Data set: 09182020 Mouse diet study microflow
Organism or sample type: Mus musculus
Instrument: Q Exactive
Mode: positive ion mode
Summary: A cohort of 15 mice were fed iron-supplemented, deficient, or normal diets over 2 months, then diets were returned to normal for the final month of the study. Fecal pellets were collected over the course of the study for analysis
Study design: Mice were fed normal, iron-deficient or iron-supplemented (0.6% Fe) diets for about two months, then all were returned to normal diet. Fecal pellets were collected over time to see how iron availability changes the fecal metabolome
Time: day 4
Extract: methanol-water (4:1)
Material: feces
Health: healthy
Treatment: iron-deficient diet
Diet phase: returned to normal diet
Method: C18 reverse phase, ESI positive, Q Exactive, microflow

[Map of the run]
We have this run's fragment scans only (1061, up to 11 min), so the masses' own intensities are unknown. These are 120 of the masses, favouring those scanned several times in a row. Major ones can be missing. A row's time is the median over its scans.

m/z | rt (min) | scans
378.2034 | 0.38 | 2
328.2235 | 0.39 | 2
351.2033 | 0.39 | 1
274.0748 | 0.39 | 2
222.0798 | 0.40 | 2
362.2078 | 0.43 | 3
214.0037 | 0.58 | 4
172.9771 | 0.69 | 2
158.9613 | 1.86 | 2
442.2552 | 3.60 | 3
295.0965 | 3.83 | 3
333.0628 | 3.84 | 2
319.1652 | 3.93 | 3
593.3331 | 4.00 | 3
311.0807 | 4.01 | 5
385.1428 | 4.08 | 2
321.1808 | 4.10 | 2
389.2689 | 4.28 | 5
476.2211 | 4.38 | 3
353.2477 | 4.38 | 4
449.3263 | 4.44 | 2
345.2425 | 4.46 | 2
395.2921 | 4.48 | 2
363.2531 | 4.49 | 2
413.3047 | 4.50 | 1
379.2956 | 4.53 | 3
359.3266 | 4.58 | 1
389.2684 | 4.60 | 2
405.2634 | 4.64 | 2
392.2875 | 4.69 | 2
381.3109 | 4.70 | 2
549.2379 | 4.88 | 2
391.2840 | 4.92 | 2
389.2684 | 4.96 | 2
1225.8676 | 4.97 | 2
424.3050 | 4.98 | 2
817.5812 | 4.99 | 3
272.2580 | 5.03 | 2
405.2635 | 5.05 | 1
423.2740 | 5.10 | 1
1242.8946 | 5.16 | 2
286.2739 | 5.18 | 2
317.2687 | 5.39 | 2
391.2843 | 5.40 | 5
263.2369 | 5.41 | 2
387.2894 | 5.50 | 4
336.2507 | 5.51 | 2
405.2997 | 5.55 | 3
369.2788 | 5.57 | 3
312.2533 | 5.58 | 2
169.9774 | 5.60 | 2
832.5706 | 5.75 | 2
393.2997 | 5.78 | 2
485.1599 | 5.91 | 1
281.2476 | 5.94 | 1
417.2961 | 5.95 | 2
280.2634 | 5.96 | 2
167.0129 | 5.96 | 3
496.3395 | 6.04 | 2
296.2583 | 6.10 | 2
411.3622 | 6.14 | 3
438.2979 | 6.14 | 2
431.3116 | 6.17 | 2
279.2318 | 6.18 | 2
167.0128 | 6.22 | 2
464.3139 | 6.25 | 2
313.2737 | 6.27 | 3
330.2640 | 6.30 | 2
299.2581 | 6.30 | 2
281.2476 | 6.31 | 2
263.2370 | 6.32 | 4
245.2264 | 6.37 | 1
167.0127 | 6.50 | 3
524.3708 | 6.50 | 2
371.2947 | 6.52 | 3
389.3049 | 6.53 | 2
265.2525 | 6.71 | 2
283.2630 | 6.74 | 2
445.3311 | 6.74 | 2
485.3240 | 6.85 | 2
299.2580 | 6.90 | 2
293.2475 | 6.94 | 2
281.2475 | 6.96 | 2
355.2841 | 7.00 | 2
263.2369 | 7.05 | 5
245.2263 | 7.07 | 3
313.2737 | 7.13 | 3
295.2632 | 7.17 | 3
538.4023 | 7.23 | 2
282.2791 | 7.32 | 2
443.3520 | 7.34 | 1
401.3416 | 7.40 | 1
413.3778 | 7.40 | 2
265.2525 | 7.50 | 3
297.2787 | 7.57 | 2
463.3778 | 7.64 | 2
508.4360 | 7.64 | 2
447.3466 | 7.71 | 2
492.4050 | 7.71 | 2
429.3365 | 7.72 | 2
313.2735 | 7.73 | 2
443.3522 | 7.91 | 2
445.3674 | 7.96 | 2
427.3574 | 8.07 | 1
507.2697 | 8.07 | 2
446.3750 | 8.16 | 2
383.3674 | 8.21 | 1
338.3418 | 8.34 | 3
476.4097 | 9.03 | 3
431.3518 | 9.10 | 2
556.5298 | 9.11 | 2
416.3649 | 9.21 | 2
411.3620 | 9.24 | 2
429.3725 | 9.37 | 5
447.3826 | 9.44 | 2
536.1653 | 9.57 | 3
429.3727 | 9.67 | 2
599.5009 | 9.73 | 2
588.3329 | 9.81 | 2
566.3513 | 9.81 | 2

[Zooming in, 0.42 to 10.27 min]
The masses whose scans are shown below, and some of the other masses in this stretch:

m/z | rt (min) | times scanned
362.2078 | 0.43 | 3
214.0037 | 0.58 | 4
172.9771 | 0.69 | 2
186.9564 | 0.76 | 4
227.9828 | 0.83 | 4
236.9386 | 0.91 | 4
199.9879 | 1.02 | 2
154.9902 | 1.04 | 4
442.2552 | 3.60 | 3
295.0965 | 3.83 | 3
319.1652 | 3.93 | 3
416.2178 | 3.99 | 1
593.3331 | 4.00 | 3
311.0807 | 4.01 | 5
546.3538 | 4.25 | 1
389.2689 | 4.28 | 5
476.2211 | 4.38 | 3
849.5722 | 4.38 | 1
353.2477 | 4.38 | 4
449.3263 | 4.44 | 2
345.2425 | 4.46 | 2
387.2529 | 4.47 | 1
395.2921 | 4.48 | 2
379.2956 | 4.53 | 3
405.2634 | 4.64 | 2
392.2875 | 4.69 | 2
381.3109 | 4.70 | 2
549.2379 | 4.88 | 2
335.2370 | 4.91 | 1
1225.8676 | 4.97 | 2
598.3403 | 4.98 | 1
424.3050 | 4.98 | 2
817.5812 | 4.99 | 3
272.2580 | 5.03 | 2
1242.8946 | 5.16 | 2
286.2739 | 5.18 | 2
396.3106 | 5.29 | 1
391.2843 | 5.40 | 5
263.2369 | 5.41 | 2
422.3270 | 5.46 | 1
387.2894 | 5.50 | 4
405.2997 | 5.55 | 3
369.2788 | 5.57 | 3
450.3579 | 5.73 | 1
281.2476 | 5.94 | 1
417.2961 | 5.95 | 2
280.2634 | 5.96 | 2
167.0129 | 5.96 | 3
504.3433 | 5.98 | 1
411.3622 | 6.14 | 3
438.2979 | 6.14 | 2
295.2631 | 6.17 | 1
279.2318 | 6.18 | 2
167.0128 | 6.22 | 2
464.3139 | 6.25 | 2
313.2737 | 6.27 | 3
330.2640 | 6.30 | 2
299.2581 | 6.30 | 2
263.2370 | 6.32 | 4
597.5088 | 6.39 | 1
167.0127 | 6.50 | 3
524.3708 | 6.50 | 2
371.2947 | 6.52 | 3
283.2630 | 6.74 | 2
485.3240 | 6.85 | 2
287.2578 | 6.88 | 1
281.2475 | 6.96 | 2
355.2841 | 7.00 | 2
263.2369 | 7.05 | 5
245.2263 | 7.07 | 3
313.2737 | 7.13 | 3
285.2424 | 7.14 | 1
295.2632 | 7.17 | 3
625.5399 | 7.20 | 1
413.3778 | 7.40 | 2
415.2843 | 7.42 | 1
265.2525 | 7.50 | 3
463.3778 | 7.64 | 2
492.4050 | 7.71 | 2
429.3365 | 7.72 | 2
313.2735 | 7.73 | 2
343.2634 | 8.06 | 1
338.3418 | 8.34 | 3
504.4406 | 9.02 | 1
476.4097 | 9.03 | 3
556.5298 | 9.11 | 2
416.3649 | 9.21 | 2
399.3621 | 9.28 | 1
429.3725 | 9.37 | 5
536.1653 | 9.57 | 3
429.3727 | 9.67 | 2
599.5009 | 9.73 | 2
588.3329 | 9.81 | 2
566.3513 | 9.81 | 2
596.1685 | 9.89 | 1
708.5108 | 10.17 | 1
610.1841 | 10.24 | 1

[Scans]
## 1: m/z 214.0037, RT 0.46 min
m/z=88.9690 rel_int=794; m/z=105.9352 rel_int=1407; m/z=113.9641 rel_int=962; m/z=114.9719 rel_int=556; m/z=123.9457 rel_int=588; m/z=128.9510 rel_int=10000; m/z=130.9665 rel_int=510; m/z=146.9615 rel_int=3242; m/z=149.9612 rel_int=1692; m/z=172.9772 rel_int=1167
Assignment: Likely inorganic or metal-containing ion.

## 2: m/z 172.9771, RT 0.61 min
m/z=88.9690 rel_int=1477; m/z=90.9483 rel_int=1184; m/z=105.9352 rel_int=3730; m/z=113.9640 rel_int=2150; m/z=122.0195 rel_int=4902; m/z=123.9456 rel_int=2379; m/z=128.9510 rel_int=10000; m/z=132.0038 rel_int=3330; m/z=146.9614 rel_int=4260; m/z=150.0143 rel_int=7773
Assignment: Likely inorganic or metal-containing ion.

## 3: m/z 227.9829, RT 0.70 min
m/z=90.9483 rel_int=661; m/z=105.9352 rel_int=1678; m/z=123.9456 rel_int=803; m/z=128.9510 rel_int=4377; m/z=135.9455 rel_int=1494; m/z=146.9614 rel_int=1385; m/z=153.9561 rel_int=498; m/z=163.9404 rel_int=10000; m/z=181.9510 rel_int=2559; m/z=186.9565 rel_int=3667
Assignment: Likely inorganic or metal-containing ion.

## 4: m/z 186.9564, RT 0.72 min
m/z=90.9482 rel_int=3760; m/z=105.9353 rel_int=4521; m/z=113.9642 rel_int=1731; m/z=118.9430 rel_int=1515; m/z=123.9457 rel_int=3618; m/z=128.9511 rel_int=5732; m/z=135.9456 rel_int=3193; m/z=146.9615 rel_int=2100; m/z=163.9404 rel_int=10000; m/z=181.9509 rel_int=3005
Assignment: Likely inorganic or metal-containing ion.

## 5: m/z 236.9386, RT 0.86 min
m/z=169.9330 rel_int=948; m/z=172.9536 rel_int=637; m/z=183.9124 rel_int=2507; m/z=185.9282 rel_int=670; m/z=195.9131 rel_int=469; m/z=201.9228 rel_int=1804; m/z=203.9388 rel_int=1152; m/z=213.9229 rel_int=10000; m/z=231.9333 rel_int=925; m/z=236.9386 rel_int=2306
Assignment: Likely inorganic or metal-containing ion.

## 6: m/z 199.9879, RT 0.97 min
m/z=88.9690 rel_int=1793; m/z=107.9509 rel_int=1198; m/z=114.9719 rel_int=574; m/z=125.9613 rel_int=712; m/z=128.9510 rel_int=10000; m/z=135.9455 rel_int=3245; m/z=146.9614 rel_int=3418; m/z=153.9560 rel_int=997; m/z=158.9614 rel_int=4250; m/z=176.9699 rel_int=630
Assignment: Likely inorganic or metal-containing ion.

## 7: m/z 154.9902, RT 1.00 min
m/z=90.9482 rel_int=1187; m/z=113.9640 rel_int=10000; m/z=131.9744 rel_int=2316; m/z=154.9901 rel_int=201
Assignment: Likely inorganic or metal-containing ion.

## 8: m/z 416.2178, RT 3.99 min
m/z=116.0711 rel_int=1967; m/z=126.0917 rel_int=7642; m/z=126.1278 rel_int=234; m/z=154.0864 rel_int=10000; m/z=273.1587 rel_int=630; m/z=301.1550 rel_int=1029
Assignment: Ion C22H30N3O5+, likely [M+H]+ of C22H29N3O5; structure open.
Peak assignments: 116.0711 C5H10NO2+; 126.0917 C7H12NO+; 154.0864 C8H12NO2+; 301.1550 C17H21N2O3+

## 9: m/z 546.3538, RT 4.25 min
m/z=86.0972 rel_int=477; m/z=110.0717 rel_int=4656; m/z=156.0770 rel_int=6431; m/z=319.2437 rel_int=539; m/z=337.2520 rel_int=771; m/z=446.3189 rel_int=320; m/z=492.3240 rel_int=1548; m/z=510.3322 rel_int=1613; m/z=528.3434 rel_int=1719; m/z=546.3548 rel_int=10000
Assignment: Ion C30H48N3O6+, likely [M+H]+ of C30H47N3O6; structure open. Class: Steroids and steroid derivatives.
Candidates for C30H47N3O6 [M+H]+, with the chance of each: His-CA, CC(CCC(=O)NC(Cc1cnc[nH]1)C(=O)O)C1CCC2C3C(O)CC4CC(O)CCC4(C)C3CC(O)C12C: 0.14; His-bMCA, CC(CCC(=O)NC(Cc1cnc[nH]1)C(=O)O)C1CCC2C3C(O)C(O)C4CC(O)CCC4(C)C3CCC12C (in silico): 0.08; not listed: 0.78
Peak assignments: 86.0972 C5H12N+; 110.0717 C5H8N3+; 156.0770 C6H10N3O2+; 319.2437 C24H31+; 337.2520 C22H31N3+•; 446.3189 C29H40N3O+; 492.3240 C30H42N3O3+; 528.3434 C30H46N3O5+; 546.3548 precursor

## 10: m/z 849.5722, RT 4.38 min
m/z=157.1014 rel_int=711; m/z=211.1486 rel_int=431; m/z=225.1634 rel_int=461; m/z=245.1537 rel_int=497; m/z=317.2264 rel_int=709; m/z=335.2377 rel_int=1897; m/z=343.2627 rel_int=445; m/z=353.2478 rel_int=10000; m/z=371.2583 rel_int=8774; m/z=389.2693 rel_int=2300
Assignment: Composition C48H81O12+; not identified further. Class: Steroids and steroid derivatives.
Peak assignments: 157.1014 C12H13+; 211.1486 C16H19+; 225.1634 C17H21+; 245.1537 C16H21O2+; 317.2264 C24H29+; 335.2377 C24H31O+; 353.2478 C24H33O2+; 371.2583 C24H35O3+; 389.2693 C24H37O4+

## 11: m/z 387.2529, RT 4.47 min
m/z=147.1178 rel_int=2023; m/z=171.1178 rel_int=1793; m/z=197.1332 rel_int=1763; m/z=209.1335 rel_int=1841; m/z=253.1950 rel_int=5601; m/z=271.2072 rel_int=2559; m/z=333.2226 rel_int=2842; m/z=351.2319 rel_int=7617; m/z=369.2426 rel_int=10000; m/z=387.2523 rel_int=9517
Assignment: Level 3: related to the [M+H-H2O]+ ion of 5,9-dimethyltetracyclo[11.2.1.0,.0,]hexadecane-5,14-dicarboxylic acid, CC1(C(=O)O)CCCC2(C)C3CCC4CC3(CCC12)CC4C(=O)O, with +C4H6O (+70.0419 Da). Ion formula C24H35O4+. Treat the relationship as a lead only.
Peak assignments: 147.1178 C11H15+; 171.1178 C13H15+; 197.1332 C15H17+; 253.1950 C19H25+; 271.2072 C19H27O+; 333.2226 C24H29O+; 351.2319 C24H31O2+; 369.2426 C24H33O3+; 387.2523 precursor

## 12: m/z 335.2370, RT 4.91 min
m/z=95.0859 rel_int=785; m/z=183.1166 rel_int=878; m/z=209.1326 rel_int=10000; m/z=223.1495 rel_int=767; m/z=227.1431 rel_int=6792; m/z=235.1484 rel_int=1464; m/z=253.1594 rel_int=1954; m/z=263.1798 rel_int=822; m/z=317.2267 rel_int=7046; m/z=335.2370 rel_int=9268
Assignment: Best ion formula, uncertain: C24H31O+.
Peak assignments: 95.0859 C7H11+; 183.1166 C14H15+; 209.1326 C16H17+; 223.1495 C17H19+; 227.1431 C16H19O+; 235.1484 C18H19+; 253.1594 C18H21O+; 263.1798 C20H23+; 317.2267 C24H29+; 335.2370 precursor

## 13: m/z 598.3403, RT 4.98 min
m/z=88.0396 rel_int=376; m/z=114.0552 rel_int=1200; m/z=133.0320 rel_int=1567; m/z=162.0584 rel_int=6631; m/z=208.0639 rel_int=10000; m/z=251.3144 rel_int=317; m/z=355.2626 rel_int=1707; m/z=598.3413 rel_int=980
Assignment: Ion C31H52NO8S+, likely [M+H]+ of C31H51NO8S; structure open. Class: Steroids and steroid derivatives.
Candidates for C31H51NO8S [M+H]+, with the chance of each: CSCCC(NCC(=O)OC1CCC2(C)C(C1)CC(O)C1C2CC(O)C2(C)C(C(C)CCC(=O)O)CCC12)C(=O)O (in silico): 0.17; not listed: 0.83
Peak assignments: 114.0552 C5H8NO2+; 133.0320 C5H9O2S+; 162.0584 C6H12NO2S+; 208.0639 C7H14NO4S+; 598.3413 precursor

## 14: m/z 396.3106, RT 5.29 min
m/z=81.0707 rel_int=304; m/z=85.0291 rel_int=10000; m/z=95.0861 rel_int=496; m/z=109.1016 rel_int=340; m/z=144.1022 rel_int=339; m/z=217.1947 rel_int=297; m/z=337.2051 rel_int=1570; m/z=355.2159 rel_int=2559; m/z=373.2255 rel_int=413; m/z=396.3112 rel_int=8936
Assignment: Composition C23H42NO4+; not identified further. Class: Fatty Acyls.
Peak assignments: 85.0291 C4H5O2+; 95.0861 C7H11+; 396.3112 precursor

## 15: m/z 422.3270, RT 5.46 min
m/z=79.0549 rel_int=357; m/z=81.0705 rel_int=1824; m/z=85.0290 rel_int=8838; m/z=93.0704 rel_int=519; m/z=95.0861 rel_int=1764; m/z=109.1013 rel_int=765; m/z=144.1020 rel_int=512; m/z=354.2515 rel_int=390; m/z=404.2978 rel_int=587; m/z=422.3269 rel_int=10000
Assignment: Composition C25H44NO4+; not identified further. Class: Fatty Acyls.
Peak assignments: 79.0549 C6H7+; 81.0705 C6H9+; 85.0290 C4H5O2+; 93.0704 C7H9+; 95.0861 C7H11+; 109.1013 C8H13+; 144.1020 C7H14NO2+; 422.3269 precursor

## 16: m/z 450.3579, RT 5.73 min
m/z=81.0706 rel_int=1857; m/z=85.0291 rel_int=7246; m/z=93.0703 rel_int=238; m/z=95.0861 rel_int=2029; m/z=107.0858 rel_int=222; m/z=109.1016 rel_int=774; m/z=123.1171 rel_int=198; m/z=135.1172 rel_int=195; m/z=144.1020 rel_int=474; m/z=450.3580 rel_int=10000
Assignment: acylcarnitine; CAR 20:3; C27H47NO4; [M+H]+.
Peak assignments: 81.0706 C6H9+; 85.0291 C4H5O2+; 95.0861 C7H11+; 109.1016 C8H13+; 144.1020 C7H14NO2+; 450.3580 precursor

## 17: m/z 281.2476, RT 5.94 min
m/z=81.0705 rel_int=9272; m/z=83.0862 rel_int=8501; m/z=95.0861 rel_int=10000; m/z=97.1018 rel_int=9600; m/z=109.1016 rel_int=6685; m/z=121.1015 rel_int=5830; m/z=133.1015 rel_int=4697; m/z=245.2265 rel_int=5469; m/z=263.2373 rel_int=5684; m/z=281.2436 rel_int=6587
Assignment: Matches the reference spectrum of FA 18:2: C18H32O2, ion [M+H]+. (fatty acid).
Peak assignments: 81.0705 C6H9+; 83.0862 C6H11+; 95.0861 C7H11+; 97.1018 C7H13+; 109.1016 C8H13+; 133.1015 C10H13+; 245.2265 C18H29+; 263.2373 C18H31O+

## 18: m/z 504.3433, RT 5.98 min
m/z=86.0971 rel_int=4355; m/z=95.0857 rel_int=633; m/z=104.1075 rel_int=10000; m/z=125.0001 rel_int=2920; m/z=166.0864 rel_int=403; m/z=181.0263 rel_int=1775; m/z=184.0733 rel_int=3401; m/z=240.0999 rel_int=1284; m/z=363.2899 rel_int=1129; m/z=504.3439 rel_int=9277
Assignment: Ion C26H51NO6P+, likely [M+H]+ of C26H50NO6P; structure open. Class: Glycerophospholipids.
Peak assignments: 86.0971 C5H12N+; 95.0857 C7H11+; 104.1075 C5H14NO+; 125.0001 C2H6O4P+; 166.0864 C9H12NO2+; 181.0263 C5H10O5P+; 184.0733 C5H15NO4P+; 240.0999 C8H19NO5P+; 363.2899 C23H39O3+; 504.3439 precursor

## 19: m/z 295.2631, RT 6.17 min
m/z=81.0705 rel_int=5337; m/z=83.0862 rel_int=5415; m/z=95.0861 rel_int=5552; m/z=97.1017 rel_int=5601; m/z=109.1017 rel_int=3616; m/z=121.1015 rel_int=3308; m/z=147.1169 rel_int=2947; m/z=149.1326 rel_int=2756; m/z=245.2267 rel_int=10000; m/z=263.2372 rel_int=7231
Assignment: Composition C19H35O2+; not identified further. Class: Fatty Acyls.
Peak assignments: 81.0705 C6H9+; 83.0862 C6H11+; 95.0861 C7H11+; 97.1017 C7H13+; 109.1017 C8H13+; 147.1169 C11H15+; 149.1326 C11H17+; 245.2267 C18H29+; 263.2372 C18H31O+

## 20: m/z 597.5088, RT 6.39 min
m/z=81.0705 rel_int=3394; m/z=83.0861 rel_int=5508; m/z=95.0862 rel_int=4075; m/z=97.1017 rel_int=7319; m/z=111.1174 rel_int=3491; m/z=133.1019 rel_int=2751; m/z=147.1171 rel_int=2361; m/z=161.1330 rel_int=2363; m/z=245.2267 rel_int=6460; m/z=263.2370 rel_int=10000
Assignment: Composition C36H69O6+; not identified further. Class: Fatty Acyls.
Peak assignments: 81.0705 C6H9+; 83.0861 C6H11+; 95.0862 C7H11+; 97.1017 C7H13+; 111.1174 C8H15+; 133.1019 C10H13+; 147.1171 C11H15+; 161.1330 C12H17+; 245.2267 C18H29+; 263.2370 C18H31O+

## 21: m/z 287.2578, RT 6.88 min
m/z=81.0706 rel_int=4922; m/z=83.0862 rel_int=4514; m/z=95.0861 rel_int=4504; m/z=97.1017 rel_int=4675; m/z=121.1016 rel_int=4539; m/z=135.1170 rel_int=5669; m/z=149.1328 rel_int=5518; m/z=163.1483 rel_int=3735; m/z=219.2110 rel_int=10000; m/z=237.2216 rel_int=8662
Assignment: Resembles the [M+H]+ spectrum of FA 16:1 methyl ester (m/z 269.2475); the precursor differs by +H2O. Ion formula C17H35O3+. Probably water added: a hydrated form, or a less dehydrated ion of the same compound; the site is not known.
Peak assignments: 81.0706 C6H9+; 83.0862 C6H11+; 95.0861 C7H11+; 97.1017 C7H13+; 135.1170 C10H15+; 149.1328 C11H17+; 219.2110 C16H27+; 237.2216 C16H29O+

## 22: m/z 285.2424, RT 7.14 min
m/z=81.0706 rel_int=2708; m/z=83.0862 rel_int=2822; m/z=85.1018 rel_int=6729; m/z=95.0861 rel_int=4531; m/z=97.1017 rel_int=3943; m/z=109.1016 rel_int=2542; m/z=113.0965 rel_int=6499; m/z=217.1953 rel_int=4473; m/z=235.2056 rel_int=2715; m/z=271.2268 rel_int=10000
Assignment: Composition C17H33O3+; not identified further.
Peak assignments: 81.0706 C6H9+; 83.0862 C6H11+; 85.1018 C6H13+; 95.0861 C7H11+; 97.1017 C7H13+; 109.1016 C8H13+; 113.0965 C7H13O+; 217.1953 C16H25+; 235.2056 C16H27O+; 271.2268 C16H31O3+

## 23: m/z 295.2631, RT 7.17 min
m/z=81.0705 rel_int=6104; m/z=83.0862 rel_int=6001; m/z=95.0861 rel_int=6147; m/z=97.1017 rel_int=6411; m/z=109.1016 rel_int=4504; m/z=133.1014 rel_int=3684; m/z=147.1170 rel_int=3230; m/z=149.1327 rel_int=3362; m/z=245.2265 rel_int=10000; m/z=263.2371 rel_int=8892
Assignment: Composition C19H35O2+; not identified further. Class: Fatty Acyls.
Peak assignments: 81.0705 C6H9+; 83.0862 C6H11+; 95.0861 C7H11+; 97.1017 C7H13+; 109.1016 C8H13+; 133.1014 C10H13+; 147.1170 C11H15+; 149.1327 C11H17+; 245.2265 C18H29+; 263.2371 C18H31O+

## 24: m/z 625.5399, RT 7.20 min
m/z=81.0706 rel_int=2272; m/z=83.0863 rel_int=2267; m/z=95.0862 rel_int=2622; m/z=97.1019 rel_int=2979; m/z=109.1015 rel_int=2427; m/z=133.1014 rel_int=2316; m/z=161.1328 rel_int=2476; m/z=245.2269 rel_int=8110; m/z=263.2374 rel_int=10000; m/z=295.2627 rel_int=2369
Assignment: Composition C38H73O6+; not identified further.
Peak assignments: 81.0706 C6H9+; 83.0863 C6H11+; 95.0862 C7H11+; 97.1019 C7H13+; 109.1015 C8H13+; 133.1014 C10H13+; 161.1328 C12H17+; 245.2269 C18H29+; 263.2374 C18H31O+

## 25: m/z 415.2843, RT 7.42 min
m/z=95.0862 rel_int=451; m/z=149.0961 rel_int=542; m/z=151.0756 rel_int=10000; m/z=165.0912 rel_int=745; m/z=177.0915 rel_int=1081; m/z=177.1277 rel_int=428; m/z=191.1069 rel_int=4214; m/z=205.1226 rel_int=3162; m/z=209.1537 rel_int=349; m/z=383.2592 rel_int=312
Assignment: Composition C26H39O4+; not identified further. Class: Prenol lipids.
Peak assignments: 95.0862 C7H11+; 149.0961 C10H13O+; 151.0756 C9H11O2+; 165.0912 C10H13O2+; 177.0915 C11H13O2+; 177.1277 C12H17O+; 191.1069 C12H15O2+; 205.1226 C13H17O2+

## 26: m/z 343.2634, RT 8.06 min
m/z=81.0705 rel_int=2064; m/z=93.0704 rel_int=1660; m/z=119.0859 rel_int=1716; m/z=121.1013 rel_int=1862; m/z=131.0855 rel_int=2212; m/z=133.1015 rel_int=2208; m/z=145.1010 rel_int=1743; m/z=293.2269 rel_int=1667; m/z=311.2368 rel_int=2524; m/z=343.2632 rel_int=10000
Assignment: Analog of FA 22:6; mass difference +14.0157, +CH2. That gives C23H34O2 ([M+H]+). Likely change: one more CH2 (methylated form or homolog). The link is tentative.
Peak assignments: 81.0705 C6H9+; 93.0704 C7H9+; 119.0859 C9H11+; 131.0855 C10H11+; 133.1015 C10H13+; 145.1010 C11H13+; 293.2269 C22H29+; 311.2368 C22H31O+; 343.2632 precursor

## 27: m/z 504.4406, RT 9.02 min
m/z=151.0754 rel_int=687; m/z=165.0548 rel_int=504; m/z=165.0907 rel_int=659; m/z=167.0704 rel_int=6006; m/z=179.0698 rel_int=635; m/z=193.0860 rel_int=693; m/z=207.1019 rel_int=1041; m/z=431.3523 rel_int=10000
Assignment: Best ion formula, uncertain: C32H58NO3+.
Peak assignments: 151.0754 C9H11O2+; 165.0548 C9H9O3+; 165.0907 C10H13O2+; 167.0704 C9H11O3+; 179.0698 C10H11O3+; 193.0860 C11H13O3+; 207.1019 C12H15O3+; 431.3523 C28H47O3+

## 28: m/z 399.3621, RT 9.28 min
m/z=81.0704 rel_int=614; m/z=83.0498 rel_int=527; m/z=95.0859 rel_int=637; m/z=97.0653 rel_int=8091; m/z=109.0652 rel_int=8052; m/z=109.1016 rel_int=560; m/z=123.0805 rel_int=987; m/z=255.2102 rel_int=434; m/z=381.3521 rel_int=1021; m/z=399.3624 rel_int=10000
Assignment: Tentatively campest-4-en-3-one, CC(C)C(C)CCC(C)C1CCC2C3CCC4=CC(=O)CCC4(C)C3CCC12C (C28H46O, [M+H]+). Class: Steroids and steroid derivatives.
Candidates for C28H46O [M+H]+, with the chance of each: campest-4-en-3-one, CC(C)C(C)CCC(C)C1CCC2C3CCC4=CC(=O)CCC4(C)C3CCC12C: 0.70; CCC(C)CCCC(C)C1CCC2C3CCC4=CC(=O)CCC4(C)C3CCC12C: 0.03; not listed: 0.27
Peak assignments: 81.0704 C6H9+; 83.0498 C5H7O+; 95.0859 C7H11+; 97.0653 C6H9O+; 109.0652 C7H9O+; 109.1016 C8H13+; 123.0805 C8H11O+; 381.3521 C28H45+; 399.3624 precursor

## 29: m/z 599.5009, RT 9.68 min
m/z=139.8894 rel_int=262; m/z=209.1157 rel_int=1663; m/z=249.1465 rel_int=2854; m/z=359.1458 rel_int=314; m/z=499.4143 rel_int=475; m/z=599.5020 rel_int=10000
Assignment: Candidate ion formulas, none certain: C37H68NaO4+ 0.09. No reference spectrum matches.

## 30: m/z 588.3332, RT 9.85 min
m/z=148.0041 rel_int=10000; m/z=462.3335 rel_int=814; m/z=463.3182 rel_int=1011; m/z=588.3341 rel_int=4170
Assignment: Best ion formula, uncertain: C31H51NNaO6S+.
Peak assignments: 463.3182 C29H44NaO3+; 588.3341 precursor

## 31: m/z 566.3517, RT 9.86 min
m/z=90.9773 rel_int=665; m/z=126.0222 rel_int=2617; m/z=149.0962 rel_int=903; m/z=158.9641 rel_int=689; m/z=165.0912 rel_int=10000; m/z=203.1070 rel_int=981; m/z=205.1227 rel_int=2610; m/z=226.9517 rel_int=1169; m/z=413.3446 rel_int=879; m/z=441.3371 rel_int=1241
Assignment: Best ion formula, uncertain: C31H52NO6S+.
Peak assignments: 126.0222 C2H8NO3S+; 149.0962 C10H13O+; 165.0912 C10H13O2+; 203.1070 C13H15O2+; 205.1227 C13H17O2+; 413.3446 C25H49O2S+; 441.3371 C29H45O3+

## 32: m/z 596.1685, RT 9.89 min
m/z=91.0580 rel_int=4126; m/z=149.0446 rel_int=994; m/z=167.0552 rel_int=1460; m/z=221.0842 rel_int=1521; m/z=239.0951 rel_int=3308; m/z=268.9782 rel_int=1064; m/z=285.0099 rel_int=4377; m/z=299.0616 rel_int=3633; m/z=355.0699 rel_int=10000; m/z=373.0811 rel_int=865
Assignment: Likely siloxane background ion.

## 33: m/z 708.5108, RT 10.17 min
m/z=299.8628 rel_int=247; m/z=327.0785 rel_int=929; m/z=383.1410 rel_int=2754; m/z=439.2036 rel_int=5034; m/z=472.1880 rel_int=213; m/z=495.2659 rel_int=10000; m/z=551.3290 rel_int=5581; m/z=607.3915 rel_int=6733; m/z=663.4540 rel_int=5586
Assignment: Losses from the precursor: C2H7N to 663.4540. Candidate ion formulas, none certain: C44H71NO4P+ 0.08. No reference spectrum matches.

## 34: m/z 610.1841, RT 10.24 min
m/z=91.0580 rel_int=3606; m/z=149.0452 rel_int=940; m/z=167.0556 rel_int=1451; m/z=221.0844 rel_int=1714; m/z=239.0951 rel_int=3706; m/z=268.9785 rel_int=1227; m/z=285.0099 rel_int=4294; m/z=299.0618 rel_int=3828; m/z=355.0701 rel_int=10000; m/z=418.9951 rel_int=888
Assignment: Likely siloxane background ion.

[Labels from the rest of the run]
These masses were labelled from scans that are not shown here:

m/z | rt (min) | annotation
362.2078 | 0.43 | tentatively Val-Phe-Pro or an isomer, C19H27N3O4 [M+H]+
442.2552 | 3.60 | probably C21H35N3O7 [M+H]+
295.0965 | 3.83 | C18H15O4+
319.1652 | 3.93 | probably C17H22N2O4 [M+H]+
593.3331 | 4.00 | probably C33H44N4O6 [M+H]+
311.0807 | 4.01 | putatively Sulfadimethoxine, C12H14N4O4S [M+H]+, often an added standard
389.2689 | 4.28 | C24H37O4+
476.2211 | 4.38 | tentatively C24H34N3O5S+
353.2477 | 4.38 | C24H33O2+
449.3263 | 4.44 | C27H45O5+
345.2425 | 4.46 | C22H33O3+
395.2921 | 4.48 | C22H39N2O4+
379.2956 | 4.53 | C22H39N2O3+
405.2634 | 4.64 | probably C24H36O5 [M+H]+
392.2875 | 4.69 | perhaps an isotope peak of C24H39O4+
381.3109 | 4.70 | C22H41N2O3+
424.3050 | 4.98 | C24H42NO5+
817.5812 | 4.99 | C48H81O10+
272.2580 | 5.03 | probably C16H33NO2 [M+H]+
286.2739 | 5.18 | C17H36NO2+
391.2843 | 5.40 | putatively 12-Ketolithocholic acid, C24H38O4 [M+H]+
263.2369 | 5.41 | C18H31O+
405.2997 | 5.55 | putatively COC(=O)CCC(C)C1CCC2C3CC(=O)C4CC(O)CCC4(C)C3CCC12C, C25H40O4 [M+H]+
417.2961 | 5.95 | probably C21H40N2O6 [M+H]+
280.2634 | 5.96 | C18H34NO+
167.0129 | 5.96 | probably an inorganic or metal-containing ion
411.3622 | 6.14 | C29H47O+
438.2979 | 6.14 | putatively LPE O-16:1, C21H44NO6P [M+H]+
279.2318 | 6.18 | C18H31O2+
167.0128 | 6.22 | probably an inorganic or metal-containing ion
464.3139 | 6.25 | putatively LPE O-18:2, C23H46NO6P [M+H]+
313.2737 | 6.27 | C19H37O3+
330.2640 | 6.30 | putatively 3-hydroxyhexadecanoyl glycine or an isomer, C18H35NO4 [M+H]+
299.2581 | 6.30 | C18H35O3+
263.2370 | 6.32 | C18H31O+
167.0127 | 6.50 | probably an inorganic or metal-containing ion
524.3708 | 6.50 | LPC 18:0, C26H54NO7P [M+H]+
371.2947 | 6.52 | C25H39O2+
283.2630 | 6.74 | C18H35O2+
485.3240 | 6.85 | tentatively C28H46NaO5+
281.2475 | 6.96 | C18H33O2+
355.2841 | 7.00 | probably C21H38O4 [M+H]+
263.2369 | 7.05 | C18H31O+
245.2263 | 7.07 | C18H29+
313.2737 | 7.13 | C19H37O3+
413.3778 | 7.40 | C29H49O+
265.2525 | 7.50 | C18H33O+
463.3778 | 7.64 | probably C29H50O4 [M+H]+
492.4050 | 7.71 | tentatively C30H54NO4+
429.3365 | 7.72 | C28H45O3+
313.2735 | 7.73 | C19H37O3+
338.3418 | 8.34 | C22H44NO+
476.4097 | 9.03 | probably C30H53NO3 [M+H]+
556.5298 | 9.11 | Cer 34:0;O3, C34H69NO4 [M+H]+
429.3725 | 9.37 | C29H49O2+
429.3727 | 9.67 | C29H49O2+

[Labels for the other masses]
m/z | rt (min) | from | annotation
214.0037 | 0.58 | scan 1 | probably an inorganic or metal-containing ion
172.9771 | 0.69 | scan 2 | probably an inorganic or metal-containing ion
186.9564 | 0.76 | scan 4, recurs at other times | probably an inorganic or metal-containing ion (perhaps background, or a peak's tail)
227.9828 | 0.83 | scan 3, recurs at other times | probably an inorganic or metal-containing ion (perhaps background, or a peak's tail)
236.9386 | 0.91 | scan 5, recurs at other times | probably an inorganic or metal-containing ion (perhaps background, or a peak's tail)
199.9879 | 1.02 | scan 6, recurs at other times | probably an inorganic or metal-containing ion (perhaps background, or a peak's tail)
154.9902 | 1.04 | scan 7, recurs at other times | probably an inorganic or metal-containing ion (perhaps background, or a peak's tail)
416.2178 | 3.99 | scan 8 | probably C22H29N3O5 [M+H]+
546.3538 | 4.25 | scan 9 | probably C30H47N3O6 [M+H]+
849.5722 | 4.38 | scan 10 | C48H81O12+
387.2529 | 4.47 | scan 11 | C24H35O4+
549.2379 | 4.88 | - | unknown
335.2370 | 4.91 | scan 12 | tentatively C24H31O+
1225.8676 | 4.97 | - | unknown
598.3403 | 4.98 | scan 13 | probably C31H51NO8S [M+H]+
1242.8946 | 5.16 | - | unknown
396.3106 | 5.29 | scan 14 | C23H42NO4+
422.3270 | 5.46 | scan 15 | C25H44NO4+
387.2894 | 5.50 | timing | probably [M+H-H2O]+ of the molecule that gives 405.2997 (C25H40O4)
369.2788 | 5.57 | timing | probably [M+H-2H2O]+ of the molecule that gives 405.2997 (C25H40O4)
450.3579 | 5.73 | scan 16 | CAR 20:3, C27H47NO4 [M+H]+
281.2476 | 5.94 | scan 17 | putatively FA 18:2, C18H32O2 [M+H]+
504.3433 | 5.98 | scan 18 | probably C26H50NO6P [M+H]+
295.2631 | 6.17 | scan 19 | C19H35O2+
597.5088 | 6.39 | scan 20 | C36H69O6+
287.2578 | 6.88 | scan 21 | C17H35O3+
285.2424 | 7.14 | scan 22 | C17H33O3+
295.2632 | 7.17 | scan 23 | C19H35O2+
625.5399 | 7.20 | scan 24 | C38H73O6+
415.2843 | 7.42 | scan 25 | C26H39O4+
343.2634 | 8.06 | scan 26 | probably C23H34O2 [M+H]+
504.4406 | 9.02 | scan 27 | tentatively C32H58NO3+
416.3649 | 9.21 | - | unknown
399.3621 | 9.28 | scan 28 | tentatively campest-4-en-3-one, C28H46O [M+H]+
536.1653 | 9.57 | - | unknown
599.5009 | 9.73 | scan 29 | unknown
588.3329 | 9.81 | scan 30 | tentatively C31H51NNaO6S+
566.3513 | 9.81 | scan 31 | tentatively C31H52NO6S+
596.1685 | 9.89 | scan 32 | probably a siloxane background ion
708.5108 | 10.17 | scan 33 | unknown
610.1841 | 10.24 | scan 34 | probably a siloxane background ion

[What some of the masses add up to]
- At 5.55 min, 3 masses probably come from one molecule, putatively COC(=O)CCC(C)C1CCC2C3CC(=O)C4CC(O)CCC4(C)C3CCC12C (C25H40O4): 405.2997 [M+H]+, 387.2894 [M+H-H2O]+ and 369.2788 [M+H-2H2O]+.